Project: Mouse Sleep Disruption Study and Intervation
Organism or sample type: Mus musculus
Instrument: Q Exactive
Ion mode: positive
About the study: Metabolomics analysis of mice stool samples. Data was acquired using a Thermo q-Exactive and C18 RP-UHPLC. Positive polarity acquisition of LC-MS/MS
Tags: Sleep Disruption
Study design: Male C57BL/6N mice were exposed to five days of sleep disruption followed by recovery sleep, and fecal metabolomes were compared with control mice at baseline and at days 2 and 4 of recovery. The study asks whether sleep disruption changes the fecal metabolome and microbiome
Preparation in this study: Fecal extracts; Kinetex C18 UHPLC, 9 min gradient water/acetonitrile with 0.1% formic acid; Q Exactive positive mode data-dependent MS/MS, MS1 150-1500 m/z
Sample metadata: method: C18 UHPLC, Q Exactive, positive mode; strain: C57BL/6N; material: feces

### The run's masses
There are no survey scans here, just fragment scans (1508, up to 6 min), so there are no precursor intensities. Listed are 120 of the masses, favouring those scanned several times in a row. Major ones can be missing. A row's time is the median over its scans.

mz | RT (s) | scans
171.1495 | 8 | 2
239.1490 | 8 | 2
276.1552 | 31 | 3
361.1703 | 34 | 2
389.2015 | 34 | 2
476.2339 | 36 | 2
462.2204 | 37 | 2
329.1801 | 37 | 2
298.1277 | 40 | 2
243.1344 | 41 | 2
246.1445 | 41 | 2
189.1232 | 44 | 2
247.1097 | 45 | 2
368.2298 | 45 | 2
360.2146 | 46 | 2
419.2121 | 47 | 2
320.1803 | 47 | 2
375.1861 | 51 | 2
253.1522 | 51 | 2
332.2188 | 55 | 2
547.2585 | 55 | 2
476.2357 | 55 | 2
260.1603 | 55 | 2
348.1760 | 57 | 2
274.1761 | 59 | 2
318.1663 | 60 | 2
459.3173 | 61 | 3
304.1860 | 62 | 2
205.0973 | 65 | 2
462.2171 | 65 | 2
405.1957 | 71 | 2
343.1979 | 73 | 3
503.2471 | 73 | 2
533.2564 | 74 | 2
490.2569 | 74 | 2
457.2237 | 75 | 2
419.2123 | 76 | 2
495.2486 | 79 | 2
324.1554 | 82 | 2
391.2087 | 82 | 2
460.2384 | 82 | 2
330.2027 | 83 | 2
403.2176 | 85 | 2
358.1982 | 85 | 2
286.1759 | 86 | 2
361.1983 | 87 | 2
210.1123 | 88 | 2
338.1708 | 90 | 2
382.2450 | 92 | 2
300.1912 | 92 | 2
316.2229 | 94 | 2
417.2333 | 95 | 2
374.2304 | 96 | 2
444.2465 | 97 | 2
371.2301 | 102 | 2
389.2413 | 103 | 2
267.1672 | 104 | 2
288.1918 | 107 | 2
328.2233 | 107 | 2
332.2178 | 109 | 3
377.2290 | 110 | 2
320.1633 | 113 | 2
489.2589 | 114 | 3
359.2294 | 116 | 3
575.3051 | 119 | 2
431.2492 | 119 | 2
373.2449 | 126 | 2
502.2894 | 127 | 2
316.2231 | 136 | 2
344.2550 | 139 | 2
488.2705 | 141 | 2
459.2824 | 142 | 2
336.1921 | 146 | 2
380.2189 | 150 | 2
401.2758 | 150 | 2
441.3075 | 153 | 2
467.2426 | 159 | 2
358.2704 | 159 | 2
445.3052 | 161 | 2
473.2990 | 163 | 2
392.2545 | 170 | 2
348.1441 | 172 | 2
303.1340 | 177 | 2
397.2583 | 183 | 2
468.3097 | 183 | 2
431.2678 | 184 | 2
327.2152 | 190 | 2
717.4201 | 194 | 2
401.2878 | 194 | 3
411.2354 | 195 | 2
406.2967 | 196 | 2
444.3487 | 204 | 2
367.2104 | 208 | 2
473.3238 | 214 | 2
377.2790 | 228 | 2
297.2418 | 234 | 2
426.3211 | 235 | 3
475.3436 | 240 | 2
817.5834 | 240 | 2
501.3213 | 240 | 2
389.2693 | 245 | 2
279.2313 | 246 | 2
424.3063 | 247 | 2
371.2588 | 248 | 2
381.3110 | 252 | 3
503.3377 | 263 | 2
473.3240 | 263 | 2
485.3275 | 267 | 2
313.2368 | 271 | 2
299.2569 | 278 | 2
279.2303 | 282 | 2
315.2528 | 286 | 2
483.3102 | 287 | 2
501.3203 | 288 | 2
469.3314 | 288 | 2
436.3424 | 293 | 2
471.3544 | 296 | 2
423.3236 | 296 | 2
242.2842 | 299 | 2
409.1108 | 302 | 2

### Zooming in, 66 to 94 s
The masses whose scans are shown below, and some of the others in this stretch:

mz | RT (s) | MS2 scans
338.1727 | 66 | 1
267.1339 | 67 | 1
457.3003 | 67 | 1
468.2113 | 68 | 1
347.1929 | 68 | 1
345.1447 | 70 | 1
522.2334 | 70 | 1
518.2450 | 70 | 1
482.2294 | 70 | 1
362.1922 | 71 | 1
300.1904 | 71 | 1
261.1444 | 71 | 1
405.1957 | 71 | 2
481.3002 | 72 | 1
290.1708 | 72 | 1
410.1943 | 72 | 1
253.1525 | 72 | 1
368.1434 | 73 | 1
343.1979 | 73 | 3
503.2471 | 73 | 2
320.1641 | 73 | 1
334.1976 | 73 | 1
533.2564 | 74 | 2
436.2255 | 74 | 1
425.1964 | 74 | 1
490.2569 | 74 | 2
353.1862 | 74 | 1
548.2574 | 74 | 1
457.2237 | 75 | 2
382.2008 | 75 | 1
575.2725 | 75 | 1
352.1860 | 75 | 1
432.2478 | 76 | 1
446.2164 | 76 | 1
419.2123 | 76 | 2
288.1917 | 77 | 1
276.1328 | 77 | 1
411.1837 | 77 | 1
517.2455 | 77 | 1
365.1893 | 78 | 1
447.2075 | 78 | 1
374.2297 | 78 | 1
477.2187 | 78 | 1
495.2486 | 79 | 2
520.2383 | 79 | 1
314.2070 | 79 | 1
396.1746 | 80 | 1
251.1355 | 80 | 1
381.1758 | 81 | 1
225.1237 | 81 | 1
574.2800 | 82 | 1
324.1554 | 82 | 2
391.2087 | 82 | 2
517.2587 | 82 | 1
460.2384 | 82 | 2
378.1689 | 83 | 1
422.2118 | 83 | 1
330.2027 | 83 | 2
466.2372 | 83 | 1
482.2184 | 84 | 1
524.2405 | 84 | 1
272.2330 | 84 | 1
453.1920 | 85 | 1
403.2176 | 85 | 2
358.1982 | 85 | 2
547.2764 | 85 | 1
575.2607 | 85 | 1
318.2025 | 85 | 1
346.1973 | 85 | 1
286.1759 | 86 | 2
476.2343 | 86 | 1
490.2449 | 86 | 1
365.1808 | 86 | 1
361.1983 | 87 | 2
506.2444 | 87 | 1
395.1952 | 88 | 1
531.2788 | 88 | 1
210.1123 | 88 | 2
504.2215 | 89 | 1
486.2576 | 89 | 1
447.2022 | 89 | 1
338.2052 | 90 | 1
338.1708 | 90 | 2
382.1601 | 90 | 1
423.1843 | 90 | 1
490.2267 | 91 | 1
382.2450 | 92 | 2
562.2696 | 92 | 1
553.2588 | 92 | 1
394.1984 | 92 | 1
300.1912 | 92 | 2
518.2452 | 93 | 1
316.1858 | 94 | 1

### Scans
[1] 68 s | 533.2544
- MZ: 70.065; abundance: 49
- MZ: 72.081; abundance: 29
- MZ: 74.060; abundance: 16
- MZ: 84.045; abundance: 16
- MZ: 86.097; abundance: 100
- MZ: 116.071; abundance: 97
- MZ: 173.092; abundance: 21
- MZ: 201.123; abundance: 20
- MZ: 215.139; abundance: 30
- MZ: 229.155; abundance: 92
By mass alone: 116.071 C5H10NO2+, 86.097 C5H12N+, 84.045 C4H6NO+, 72.081 C4H10N+, 70.065 C4H8N+. Often a marker: 86.097 (leucine or isoleucine immonium), 84.045 (glutamate or glutamine fragment), 70.065 (proline immonium); isomers are possible.

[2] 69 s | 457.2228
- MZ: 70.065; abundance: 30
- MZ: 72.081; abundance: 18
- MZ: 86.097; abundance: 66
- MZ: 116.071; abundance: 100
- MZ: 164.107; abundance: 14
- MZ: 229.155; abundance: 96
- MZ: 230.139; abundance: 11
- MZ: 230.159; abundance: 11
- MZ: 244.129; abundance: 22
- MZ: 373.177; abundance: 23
By mass alone: 116.071 C5H10NO2+, 86.097 C5H12N+, 72.081 C4H10N+, 70.065 C4H8N+. Often a marker: 86.097 (leucine or isoleucine immonium), 70.065 (proline immonium); isomers are possible.

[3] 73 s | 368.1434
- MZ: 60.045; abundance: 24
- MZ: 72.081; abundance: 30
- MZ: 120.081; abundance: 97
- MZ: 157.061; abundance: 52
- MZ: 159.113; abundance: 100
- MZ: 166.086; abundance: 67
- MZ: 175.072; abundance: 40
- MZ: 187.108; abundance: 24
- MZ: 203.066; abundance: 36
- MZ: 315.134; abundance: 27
Assigned ions: 166.086 C9H12NO2+, 159.113 C7H15N2O2+, 157.061 C6H9N2O3+. [M+H]+ of C16H21N3O7; a weak lead is Ser-Asp-Phe, NC(CO)C(=O)NC(CC(=O)O)C(=O)NC(Cc1ccccc1)C(=O)O or something close to it. Class: Polypeptides.
Candidates for C16H21N3O7 [M+H]+, with the chance of each: Ser-Asp-Phe, NC(CO)C(=O)NC(CC(=O)O)C(=O)NC(Cc1ccccc1)C(=O)O: 0.35; not listed: 0.65

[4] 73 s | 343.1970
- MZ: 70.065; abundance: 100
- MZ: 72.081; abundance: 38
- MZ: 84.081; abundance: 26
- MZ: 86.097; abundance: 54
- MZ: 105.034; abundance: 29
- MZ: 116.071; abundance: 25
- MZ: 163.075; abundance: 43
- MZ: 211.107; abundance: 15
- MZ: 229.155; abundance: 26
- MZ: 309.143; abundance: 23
Assigned product ions: 229.155 C11H21N2O3+, 163.075 C10H11O2+, 105.034 C7H5O+, 86.097 C5H12N+, 72.081 C4H10N+, 70.065 C4H8N+. [M+H]+ of C15H26N4O5; a weak lead is Asn-Pro-Ile, CCC(C)C(NC(=O)C1CCCN1C(=O)C(N)CC(N)=O)C(=O)O or something close to it.
Candidates for C15H26N4O5 [M+H]+, with the chance of each: Asn-Pro-Ile, CCC(C)C(NC(=O)C1CCCN1C(=O)C(N)CC(N)=O)C(=O)O: 0.13; Asn-Pro-Leu, CC(C)CC(NC(=O)C1CCCN1C(=O)C(N)CC(N)=O)C(=O)O: 0.08; not listed: 0.79

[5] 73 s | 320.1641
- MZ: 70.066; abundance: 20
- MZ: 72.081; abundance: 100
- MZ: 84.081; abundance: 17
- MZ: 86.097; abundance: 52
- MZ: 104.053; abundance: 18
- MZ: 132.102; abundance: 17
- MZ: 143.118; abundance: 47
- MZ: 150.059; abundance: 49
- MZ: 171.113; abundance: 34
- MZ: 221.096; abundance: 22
C13H26N3O4S+; most likely C13H25N3O4S as [M+H]+. No structure assigned.
Candidates for C13H25N3O4S [M+H]+, with the chance of each: Val-Ala-Met, CSCCC(NC(=O)C(C)NC(=O)C(N)C(C)C)C(=O)O: 0.28; not listed: 0.72

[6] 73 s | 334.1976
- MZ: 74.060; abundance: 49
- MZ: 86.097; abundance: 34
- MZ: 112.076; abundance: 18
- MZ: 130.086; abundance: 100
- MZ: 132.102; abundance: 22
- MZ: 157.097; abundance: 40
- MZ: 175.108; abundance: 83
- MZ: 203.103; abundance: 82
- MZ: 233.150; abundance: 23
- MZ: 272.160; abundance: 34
Peaks explained: 203.103 C8H15N2O4+, 175.108 C7H15N2O3+, 130.086 C6H12NO2+, 74.060 C3H8NO+. [M+H]+ of C14H27N3O6; a weak lead is Thr-Thr-Leu, CC(C)CC(NC(=O)C(NC(=O)C(N)C(C)O)C(C)O)C(=O)O or something close to it. Class: Polypeptides.
Candidates for C14H27N3O6 [M+H]+, with the chance of each: Thr-Thr-Leu, CC(C)CC(NC(=O)C(NC(=O)C(N)C(C)O)C(C)O)C(=O)O: 0.15; Thr-Thr-Ile, CCC(C)C(NC(=O)C(NC(=O)C(N)C(C)O)C(C)O)C(=O)O: 0.11; not listed: 0.74

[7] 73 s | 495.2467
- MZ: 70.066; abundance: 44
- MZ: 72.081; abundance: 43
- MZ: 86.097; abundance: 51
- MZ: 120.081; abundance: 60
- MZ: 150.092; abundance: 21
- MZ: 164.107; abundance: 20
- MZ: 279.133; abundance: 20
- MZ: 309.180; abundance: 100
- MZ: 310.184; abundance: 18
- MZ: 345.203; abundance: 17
By mass alone: 86.097 C5H12N+, 72.081 C4H10N+, 70.066 C4H8N+. Often a marker: 86.097 (leucine or isoleucine immonium), 70.066 (proline immonium); isomers are possible.

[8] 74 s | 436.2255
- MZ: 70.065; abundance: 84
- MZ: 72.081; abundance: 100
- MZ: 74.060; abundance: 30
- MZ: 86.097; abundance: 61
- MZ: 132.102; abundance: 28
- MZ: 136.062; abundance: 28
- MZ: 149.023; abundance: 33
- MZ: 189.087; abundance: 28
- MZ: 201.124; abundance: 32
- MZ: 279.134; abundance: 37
Ranked ion formulas (unconfirmed): C22H34N3O4S+, score 0.12. By mass alone: 86.097 C5H12N+, 74.060 C3H8NO+, 72.081 C4H10N+, 70.065 C4H8N+. Often a marker: 86.097 (leucine or isoleucine immonium), 70.065 (proline immonium); isomers are possible.

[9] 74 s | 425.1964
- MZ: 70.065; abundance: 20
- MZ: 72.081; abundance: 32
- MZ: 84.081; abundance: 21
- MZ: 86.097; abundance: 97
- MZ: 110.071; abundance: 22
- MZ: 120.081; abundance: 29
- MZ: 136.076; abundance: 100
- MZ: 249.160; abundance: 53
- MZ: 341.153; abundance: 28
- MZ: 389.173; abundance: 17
By mass alone: 86.097 C5H12N+, 84.081 C5H10N+, 72.081 C4H10N+, 70.065 C4H8N+. Often a marker: 86.097 (leucine or isoleucine immonium), 84.081 (lysine or pipecolate immonium), 70.065 (proline immonium); isomers are possible.

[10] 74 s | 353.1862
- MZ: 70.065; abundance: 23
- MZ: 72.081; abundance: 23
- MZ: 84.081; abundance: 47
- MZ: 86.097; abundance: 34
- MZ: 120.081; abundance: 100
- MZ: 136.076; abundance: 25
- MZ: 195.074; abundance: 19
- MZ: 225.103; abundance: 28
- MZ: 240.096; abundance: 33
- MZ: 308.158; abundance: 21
By mass alone: 86.097 C5H12N+, 84.081 C5H10N+, 72.081 C4H10N+, 70.065 C4H8N+. Often a marker: 86.097 (leucine or isoleucine immonium), 84.081 (lysine or pipecolate immonium), 70.065 (proline immonium); isomers are possible.

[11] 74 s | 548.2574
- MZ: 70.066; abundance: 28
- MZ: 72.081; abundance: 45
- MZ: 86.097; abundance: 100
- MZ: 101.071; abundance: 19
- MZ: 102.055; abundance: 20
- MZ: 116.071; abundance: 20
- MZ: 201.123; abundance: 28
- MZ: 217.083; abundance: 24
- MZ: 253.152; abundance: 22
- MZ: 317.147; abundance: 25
Best ion formula, uncertain: C22H38N5O11+. This scan alone may not settle the call.

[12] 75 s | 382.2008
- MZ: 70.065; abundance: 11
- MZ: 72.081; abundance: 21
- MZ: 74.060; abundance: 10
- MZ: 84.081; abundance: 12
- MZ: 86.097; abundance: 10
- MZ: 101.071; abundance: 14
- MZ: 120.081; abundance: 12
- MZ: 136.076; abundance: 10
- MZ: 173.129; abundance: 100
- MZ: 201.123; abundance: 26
By mass alone: 101.071 C4H9N2O+, 86.097 C5H12N+, 84.081 C5H10N+, 72.081 C4H10N+, 70.065 C4H8N+.

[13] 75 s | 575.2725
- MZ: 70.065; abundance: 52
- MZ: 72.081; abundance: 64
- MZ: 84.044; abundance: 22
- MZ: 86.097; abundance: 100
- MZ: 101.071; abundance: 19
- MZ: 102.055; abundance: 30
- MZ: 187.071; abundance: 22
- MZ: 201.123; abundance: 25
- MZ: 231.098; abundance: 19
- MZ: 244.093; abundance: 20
By mass alone: 102.055 C4H8NO2+, 86.097 C5H12N+, 84.044 C4H6NO+, 72.081 C4H10N+, 70.065 C4H8N+. Often a marker: 86.097 (leucine or isoleucine immonium), 84.044 (glutamate or glutamine fragment), 70.065 (proline immonium); isomers are possible.

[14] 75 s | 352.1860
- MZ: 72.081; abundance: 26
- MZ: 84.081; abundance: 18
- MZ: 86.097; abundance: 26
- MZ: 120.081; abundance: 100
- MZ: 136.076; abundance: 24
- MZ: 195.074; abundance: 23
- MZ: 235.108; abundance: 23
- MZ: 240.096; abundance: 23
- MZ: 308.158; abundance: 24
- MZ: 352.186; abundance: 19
[M+H]+ of C17H25N3O5; a weak lead is Ser-Val-Phe, CC(C)C(NC(=O)C(N)CO)C(=O)NC(Cc1ccccc1)C(=O)O or something close to it.

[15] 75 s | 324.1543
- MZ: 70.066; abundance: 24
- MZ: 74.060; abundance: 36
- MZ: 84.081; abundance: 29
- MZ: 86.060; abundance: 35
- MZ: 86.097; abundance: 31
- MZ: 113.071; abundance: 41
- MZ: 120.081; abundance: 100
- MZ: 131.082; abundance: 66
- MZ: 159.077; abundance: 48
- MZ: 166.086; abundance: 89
[M+H]+ of C15H21N3O5; a weak lead is Gly-Thr-Phe, CC(O)C(NC(=O)CN)C(=O)NC(Cc1ccccc1)C(=O)O or something close to it.

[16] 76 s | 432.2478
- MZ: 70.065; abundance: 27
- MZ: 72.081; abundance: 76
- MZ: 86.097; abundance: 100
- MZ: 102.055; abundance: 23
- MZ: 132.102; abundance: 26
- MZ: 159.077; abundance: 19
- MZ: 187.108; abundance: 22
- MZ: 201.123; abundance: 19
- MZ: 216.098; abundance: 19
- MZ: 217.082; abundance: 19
C18H34N5O7+; most likely C18H33N5O7 as [M+H]+. No structure assigned. This scan alone may not settle the call.

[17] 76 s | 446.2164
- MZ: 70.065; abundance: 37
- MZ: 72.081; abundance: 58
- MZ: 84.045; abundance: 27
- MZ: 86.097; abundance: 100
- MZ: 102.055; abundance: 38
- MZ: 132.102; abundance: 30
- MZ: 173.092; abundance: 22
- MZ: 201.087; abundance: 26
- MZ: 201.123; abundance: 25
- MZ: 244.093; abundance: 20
By mass alone: 102.055 C4H8NO2+, 86.097 C5H12N+, 84.045 C4H6NO+, 72.081 C4H10N+, 70.065 C4H8N+. Often a marker: 86.097 (leucine or isoleucine immonium), 84.045 (glutamate or glutamine fragment), 70.065 (proline immonium); isomers are possible.

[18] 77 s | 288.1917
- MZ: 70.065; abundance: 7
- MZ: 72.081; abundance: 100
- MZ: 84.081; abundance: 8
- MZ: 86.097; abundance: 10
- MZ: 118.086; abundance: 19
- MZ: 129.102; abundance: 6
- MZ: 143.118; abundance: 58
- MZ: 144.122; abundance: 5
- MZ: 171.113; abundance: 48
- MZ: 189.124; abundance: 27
[M+H]+ of C13H25N3O4; a weak lead is Val-Ala-Val, CC(NC(=O)C(N)C(C)C)C(=O)NC(C(=O)O)C(C)C or something close to it. Class: Polypeptides.

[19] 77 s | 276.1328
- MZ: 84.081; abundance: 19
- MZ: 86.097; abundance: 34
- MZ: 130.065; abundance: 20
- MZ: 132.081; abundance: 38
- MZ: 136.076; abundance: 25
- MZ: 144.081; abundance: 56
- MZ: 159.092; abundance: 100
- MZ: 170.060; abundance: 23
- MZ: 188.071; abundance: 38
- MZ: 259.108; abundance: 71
[M+H]+ of C14H17N3O3; a weak lead is tryptophylalanine, CC(NC(=O)C(N)Cc1c[nH]c2ccccc12)C(=O)O or something close to it. Class: Carboxylic acids and derivatives.

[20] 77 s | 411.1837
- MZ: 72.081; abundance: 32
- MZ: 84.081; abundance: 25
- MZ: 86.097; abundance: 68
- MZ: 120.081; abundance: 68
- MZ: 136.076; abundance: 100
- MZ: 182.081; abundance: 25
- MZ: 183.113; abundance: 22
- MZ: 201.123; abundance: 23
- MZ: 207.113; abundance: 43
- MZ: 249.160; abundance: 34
By mass alone: 86.097 C5H12N+, 84.081 C5H10N+, 72.081 C4H10N+. Often a marker: 86.097 (leucine or isoleucine immonium), 84.081 (lysine or pipecolate immonium); isomers are possible.

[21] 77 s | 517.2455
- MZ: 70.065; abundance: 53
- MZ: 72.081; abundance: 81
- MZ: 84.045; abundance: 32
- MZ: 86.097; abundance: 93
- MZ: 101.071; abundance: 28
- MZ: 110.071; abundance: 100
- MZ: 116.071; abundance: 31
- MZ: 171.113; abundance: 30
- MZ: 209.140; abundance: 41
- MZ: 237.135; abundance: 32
By mass alone: 116.071 C5H10NO2+, 86.097 C5H12N+, 84.045 C4H6NO+, 72.081 C4H10N+, 70.065 C4H8N+. Often a marker: 86.097 (leucine or isoleucine immonium), 84.045 (glutamate or glutamine fragment), 70.065 (proline immonium); isomers are possible.

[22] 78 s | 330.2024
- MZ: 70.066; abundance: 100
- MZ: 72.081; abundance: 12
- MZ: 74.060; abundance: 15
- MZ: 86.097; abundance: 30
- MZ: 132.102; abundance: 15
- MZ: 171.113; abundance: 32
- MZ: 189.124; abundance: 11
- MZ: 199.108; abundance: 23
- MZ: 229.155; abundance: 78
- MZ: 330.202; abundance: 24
C15H28N3O5+; most likely C15H27N3O5 as [M+H]+. No structure assigned. Class: Carboxylic acids and derivatives.
Candidates for C15H27N3O5 [M+H]+, with the chance of each: Thr-Pro-Ile, CCC(C)C(NC(=O)C1CCCN1C(=O)C(N)C(C)O)C(=O)O: 0.27; Thr-Pro-Leu, CC(C)CC(NC(=O)C1CCCN1C(=O)C(N)C(C)O)C(=O)O: 0.15; not listed: 0.58

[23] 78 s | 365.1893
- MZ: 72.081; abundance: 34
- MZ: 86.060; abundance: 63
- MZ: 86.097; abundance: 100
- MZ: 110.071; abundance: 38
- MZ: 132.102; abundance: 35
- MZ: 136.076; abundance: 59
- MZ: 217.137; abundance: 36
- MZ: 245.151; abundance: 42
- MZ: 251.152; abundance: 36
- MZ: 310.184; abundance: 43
Ranked ion formulas (unconfirmed): C19H29N2O3S+, score 0.22. By mass alone: 86.097 C5H12N+, 86.060 C4H8NO+, 72.081 C4H10N+. Often a marker: 86.097 (leucine or isoleucine immonium); isomers are possible.

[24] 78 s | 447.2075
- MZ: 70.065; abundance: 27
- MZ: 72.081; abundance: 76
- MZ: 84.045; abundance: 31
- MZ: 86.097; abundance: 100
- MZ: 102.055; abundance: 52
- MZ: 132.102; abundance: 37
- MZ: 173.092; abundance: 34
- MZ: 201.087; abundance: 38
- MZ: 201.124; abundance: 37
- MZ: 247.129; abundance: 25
Peaks explained: 86.097 C5H12N+, 72.081 C4H10N+. C18H31N4O9+; most likely C18H30N4O9 as [M+H]+. No structure assigned. Class: Polypeptides.

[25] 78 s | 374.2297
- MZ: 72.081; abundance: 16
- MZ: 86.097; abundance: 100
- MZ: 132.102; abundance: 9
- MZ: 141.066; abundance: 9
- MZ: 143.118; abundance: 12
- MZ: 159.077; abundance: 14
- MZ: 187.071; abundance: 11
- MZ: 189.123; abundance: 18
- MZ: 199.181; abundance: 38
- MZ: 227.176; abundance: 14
C17H32N3O6+; most likely C17H31N3O6 as [M+H]+. No structure assigned.
Candidates for C17H31N3O6 [M+H]+, with the chance of each: Leu-Leu-Glu, CC(C)CC(N)C(=O)NC(CC(C)C)C(=O)NC(CCC(=O)O)C(=O)O: 0.11; Ile-Leu-Glu, CCC(C)C(N)C(=O)NC(CC(C)C)C(=O)NC(CCC(=O)O)C(=O)O: 0.06; Ile-Ile-Glu, CCC(C)C(N)C(=O)NC(C(=O)NC(CCC(=O)O)C(=O)O)C(C)CC: 0.04; not listed: 0.79

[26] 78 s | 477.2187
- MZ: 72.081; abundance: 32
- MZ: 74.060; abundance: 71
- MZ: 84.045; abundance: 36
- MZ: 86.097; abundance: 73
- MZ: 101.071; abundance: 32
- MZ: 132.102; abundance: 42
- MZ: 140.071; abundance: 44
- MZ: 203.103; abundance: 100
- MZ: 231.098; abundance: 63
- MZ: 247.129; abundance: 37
C19H33N4O10+; most likely C19H32N4O10 as [M+H]+. No structure assigned.

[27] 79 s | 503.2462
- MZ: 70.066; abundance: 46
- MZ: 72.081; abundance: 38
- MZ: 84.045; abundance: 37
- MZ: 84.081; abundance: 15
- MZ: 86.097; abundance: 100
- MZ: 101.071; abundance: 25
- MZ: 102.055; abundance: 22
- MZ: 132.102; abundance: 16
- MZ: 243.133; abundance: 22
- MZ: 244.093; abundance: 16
C20H35N6O9+; most likely C20H34N6O9 as [M+H]+. No structure assigned. This scan alone may not settle the call.

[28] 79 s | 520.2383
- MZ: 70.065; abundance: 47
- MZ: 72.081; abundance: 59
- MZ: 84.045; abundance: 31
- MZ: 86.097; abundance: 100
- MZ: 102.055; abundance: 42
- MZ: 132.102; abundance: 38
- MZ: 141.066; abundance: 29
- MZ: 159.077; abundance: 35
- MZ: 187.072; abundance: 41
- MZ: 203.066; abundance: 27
Best ion formula, uncertain: C22H35N5NaO8+. Another ion of the same compound would help confirm this.

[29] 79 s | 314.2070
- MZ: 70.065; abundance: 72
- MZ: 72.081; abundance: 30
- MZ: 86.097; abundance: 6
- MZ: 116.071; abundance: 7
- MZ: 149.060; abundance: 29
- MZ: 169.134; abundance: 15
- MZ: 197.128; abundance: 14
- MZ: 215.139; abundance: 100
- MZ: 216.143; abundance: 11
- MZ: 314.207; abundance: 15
[M+H]+ of C15H27N3O4; a weak lead is Val-Pro-Val, CC(C)C(N)C(=O)N1CCCC1C(=O)NC(C(=O)O)C(C)C or something close to it.

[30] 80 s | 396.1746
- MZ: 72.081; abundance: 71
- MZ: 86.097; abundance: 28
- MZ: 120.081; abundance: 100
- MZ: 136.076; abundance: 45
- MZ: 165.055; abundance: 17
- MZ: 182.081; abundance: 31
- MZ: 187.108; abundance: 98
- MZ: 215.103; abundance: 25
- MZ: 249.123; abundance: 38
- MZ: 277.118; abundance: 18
[M+H]+ of C18H25N3O7; a weak lead is Asp-Val-Tyr, CC(C)C(NC(=O)C(N)CC(=O)O)C(=O)NC(Cc1ccc(O)cc1)C(=O)O or something close to it. Class: Polypeptides.

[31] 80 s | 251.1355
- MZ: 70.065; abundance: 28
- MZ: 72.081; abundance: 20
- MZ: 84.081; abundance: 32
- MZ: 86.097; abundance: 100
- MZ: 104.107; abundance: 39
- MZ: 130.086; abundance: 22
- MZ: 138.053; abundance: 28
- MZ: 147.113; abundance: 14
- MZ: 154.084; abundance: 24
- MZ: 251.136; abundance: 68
Best ion formula, uncertain: C11H20N2NaO3+. This scan alone may not settle the call.

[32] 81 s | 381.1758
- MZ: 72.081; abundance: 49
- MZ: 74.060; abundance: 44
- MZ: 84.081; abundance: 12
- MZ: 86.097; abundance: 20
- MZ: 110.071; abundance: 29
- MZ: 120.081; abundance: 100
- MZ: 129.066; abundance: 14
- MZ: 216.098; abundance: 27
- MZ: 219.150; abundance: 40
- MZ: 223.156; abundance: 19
[M+H]+ of C17H24N4O6; a weak lead is Asn-Thr-Phe, CC(O)C(NC(=O)C(N)CC(N)=O)C(=O)NC(Cc1ccccc1)C(=O)O or something close to it. This scan alone may not settle the call.

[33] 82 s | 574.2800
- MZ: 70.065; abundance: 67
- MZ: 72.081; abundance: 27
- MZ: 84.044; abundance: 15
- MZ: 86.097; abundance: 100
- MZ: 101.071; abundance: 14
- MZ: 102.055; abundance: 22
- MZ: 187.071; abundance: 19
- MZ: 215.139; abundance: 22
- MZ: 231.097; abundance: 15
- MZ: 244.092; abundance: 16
By mass alone: 102.055 C4H8NO2+, 86.097 C5H12N+, 84.044 C4H6NO+, 72.081 C4H10N+, 70.065 C4H8N+. Often a marker: 86.097 (leucine or isoleucine immonium), 84.044 (glutamate or glutamine fragment), 70.065 (proline immonium); isomers are possible.

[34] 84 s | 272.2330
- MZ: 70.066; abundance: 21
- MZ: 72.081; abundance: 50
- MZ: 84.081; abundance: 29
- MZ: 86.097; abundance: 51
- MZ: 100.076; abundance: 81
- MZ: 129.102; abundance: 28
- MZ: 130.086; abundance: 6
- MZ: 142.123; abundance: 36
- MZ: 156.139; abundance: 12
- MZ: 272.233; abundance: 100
C14H30N3O2+; most likely C14H29N3O2 as [M+H]+. No structure assigned.

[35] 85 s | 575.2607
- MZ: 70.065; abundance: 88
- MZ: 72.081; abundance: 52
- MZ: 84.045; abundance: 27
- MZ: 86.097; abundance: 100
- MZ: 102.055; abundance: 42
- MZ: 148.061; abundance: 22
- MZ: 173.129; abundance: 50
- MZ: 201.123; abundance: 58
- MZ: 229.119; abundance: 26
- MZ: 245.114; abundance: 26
By mass alone: 102.055 C4H8NO2+, 86.097 C5H12N+, 84.045 C4H6NO+, 72.081 C4H10N+, 70.065 C4H8N+. Often a marker: 86.097 (leucine or isoleucine immonium), 84.045 (glutamate or glutamine fragment), 70.065 (proline immonium); isomers are possible.

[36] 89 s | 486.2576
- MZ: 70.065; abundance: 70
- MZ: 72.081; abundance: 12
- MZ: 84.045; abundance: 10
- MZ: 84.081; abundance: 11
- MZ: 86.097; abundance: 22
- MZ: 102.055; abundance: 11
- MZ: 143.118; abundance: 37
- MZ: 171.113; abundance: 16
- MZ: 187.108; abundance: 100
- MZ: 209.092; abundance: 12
Peaks explained: 187.108 C8H15N2O3+, 143.118 C7H15N2O+, 70.065 C4H8N+. Ion formula C21H36N5O8+; adduct and structure open.

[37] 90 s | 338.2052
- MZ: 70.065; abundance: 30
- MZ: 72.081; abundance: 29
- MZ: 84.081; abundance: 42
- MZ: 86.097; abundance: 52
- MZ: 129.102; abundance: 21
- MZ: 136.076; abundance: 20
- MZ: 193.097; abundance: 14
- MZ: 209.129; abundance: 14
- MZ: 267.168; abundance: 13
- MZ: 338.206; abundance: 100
Assigned product ions: 136.076 C8H10NO+, 129.102 C6H13N2O+, 86.097 C5H12N+, 84.081 C5H10N+, 72.081 C4H10N+, 70.065 C4H8N+. Best ion formula, uncertain: C15H29N3NaO4+.

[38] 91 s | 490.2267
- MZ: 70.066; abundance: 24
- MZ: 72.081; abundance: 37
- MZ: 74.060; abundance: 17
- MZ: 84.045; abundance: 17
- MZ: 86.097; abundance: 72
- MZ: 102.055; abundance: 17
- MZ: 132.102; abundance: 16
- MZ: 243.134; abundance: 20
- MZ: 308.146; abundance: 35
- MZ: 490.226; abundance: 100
By mass alone: 102.055 C4H8NO2+, 86.097 C5H12N+, 84.045 C4H6NO+, 72.081 C4H10N+, 70.066 C4H8N+. Often a marker: 86.097 (leucine or isoleucine immonium), 84.045 (glutamate or glutamine fragment), 70.066 (proline immonium); isomers are possible.

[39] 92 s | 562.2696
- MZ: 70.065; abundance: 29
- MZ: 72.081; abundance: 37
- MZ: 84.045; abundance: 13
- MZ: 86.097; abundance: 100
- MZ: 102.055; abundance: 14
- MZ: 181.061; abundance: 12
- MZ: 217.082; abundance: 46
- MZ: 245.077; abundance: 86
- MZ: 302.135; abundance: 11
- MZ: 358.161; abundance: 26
C23H40N5O11+; most likely C23H39N5O11 as [M+H]+. No structure assigned.

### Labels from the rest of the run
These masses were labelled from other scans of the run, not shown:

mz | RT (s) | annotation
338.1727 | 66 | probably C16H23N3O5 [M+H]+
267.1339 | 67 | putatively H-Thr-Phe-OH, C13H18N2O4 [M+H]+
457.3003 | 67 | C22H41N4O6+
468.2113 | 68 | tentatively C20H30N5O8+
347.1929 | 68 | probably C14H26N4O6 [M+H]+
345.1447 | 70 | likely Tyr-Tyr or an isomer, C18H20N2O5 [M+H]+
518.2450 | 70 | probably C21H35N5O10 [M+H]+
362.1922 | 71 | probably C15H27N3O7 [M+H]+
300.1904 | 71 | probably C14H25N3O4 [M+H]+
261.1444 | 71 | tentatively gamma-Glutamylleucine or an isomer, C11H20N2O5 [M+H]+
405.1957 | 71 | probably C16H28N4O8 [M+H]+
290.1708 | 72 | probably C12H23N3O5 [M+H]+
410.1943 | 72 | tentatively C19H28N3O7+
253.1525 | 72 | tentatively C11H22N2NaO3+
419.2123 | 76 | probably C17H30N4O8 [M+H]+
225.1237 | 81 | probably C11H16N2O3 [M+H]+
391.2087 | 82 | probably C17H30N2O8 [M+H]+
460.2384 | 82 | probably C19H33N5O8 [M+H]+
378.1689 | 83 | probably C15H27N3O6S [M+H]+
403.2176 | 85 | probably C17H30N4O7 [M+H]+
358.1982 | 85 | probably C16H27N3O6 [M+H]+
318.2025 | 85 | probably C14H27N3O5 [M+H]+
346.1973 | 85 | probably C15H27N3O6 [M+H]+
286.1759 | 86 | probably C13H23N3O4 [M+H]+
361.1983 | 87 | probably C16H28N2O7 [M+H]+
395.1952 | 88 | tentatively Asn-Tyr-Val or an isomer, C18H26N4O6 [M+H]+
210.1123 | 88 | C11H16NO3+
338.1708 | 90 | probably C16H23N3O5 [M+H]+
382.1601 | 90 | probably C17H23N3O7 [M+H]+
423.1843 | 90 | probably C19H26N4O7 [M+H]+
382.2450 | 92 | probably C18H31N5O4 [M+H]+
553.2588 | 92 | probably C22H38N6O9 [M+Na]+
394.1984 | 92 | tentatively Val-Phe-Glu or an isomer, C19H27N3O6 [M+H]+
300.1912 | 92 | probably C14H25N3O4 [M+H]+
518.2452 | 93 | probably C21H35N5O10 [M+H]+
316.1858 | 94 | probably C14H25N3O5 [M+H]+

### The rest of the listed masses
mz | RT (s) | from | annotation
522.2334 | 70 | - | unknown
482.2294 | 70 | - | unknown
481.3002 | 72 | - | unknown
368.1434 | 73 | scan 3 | tentatively Ser-Asp-Phe or an isomer, C16H21N3O7 [M+H]+
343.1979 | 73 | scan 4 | tentatively Asn-Pro-Ile or an isomer, C15H26N4O5 [M+H]+
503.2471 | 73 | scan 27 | probably C20H34N6O9 [M+H]+
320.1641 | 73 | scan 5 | probably C13H25N3O4S [M+H]+
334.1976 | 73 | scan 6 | tentatively Thr-Thr-Leu or an isomer, C14H27N3O6 [M+H]+
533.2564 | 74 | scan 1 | unknown
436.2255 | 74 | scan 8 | unknown
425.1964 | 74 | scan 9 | unknown
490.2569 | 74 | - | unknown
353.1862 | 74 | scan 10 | unknown
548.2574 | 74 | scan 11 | tentatively C22H38N5O11+
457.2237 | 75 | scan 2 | unknown
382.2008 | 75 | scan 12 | unknown
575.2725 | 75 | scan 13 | unknown
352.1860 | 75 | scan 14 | tentatively Ser-Val-Phe or an isomer, C17H25N3O5 [M+H]+
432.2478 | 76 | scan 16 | probably C18H33N5O7 [M+H]+
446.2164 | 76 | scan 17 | unknown
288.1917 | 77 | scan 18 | tentatively Val-Ala-Val or an isomer, C13H25N3O4 [M+H]+
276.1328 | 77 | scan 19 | tentatively tryptophylalanine or an isomer, C14H17N3O3 [M+H]+
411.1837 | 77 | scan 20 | unknown
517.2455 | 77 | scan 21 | unknown
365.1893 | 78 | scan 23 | unknown
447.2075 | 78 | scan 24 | probably C18H30N4O9 [M+H]+
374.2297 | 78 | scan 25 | probably C17H31N3O6 [M+H]+
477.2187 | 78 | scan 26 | probably C19H32N4O10 [M+H]+
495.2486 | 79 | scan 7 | unknown
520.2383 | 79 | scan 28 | tentatively C22H35N5NaO8+
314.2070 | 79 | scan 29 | tentatively Val-Pro-Val or an isomer, C15H27N3O4 [M+H]+
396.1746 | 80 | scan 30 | tentatively Asp-Val-Tyr or an isomer, C18H25N3O7 [M+H]+
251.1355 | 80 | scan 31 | tentatively C11H20N2NaO3+
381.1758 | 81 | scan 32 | tentatively Asn-Thr-Phe or an isomer, C17H24N4O6 [M+H]+
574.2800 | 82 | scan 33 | unknown
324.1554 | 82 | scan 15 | tentatively Gly-Thr-Phe or an isomer, C15H21N3O5 [M+H]+
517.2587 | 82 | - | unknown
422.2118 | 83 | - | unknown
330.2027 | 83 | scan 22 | probably C15H27N3O5 [M+H]+
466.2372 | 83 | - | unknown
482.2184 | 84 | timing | probably [M+Na]+ of the molecule that gives 460.2384 (C19H33N5O8)
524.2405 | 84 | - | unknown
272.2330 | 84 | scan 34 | probably C14H29N3O2 [M+H]+
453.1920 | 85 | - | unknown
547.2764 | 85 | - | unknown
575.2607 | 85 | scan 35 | unknown
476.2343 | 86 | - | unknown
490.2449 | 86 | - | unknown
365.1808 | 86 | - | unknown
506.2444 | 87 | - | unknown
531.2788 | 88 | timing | probably [M+H]+ of the molecule that gives 553.2588 (C22H38N6O9)
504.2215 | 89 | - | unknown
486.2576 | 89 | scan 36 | C21H36N5O8+
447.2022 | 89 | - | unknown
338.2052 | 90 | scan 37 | tentatively C15H29N3NaO4+
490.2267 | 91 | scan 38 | unknown
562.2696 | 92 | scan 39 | probably C23H39N5O11 [M+H]+

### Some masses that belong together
- At 82 s, 2 masses probably come from one molecule, C19H33N5O8: 460.2384 [M+H]+ and 482.2184 [M+Na]+.
- At 92 s, 2 masses probably come from one molecule, C22H38N6O9: 553.2588 [M+Na]+ and 531.2788 [M+H]+.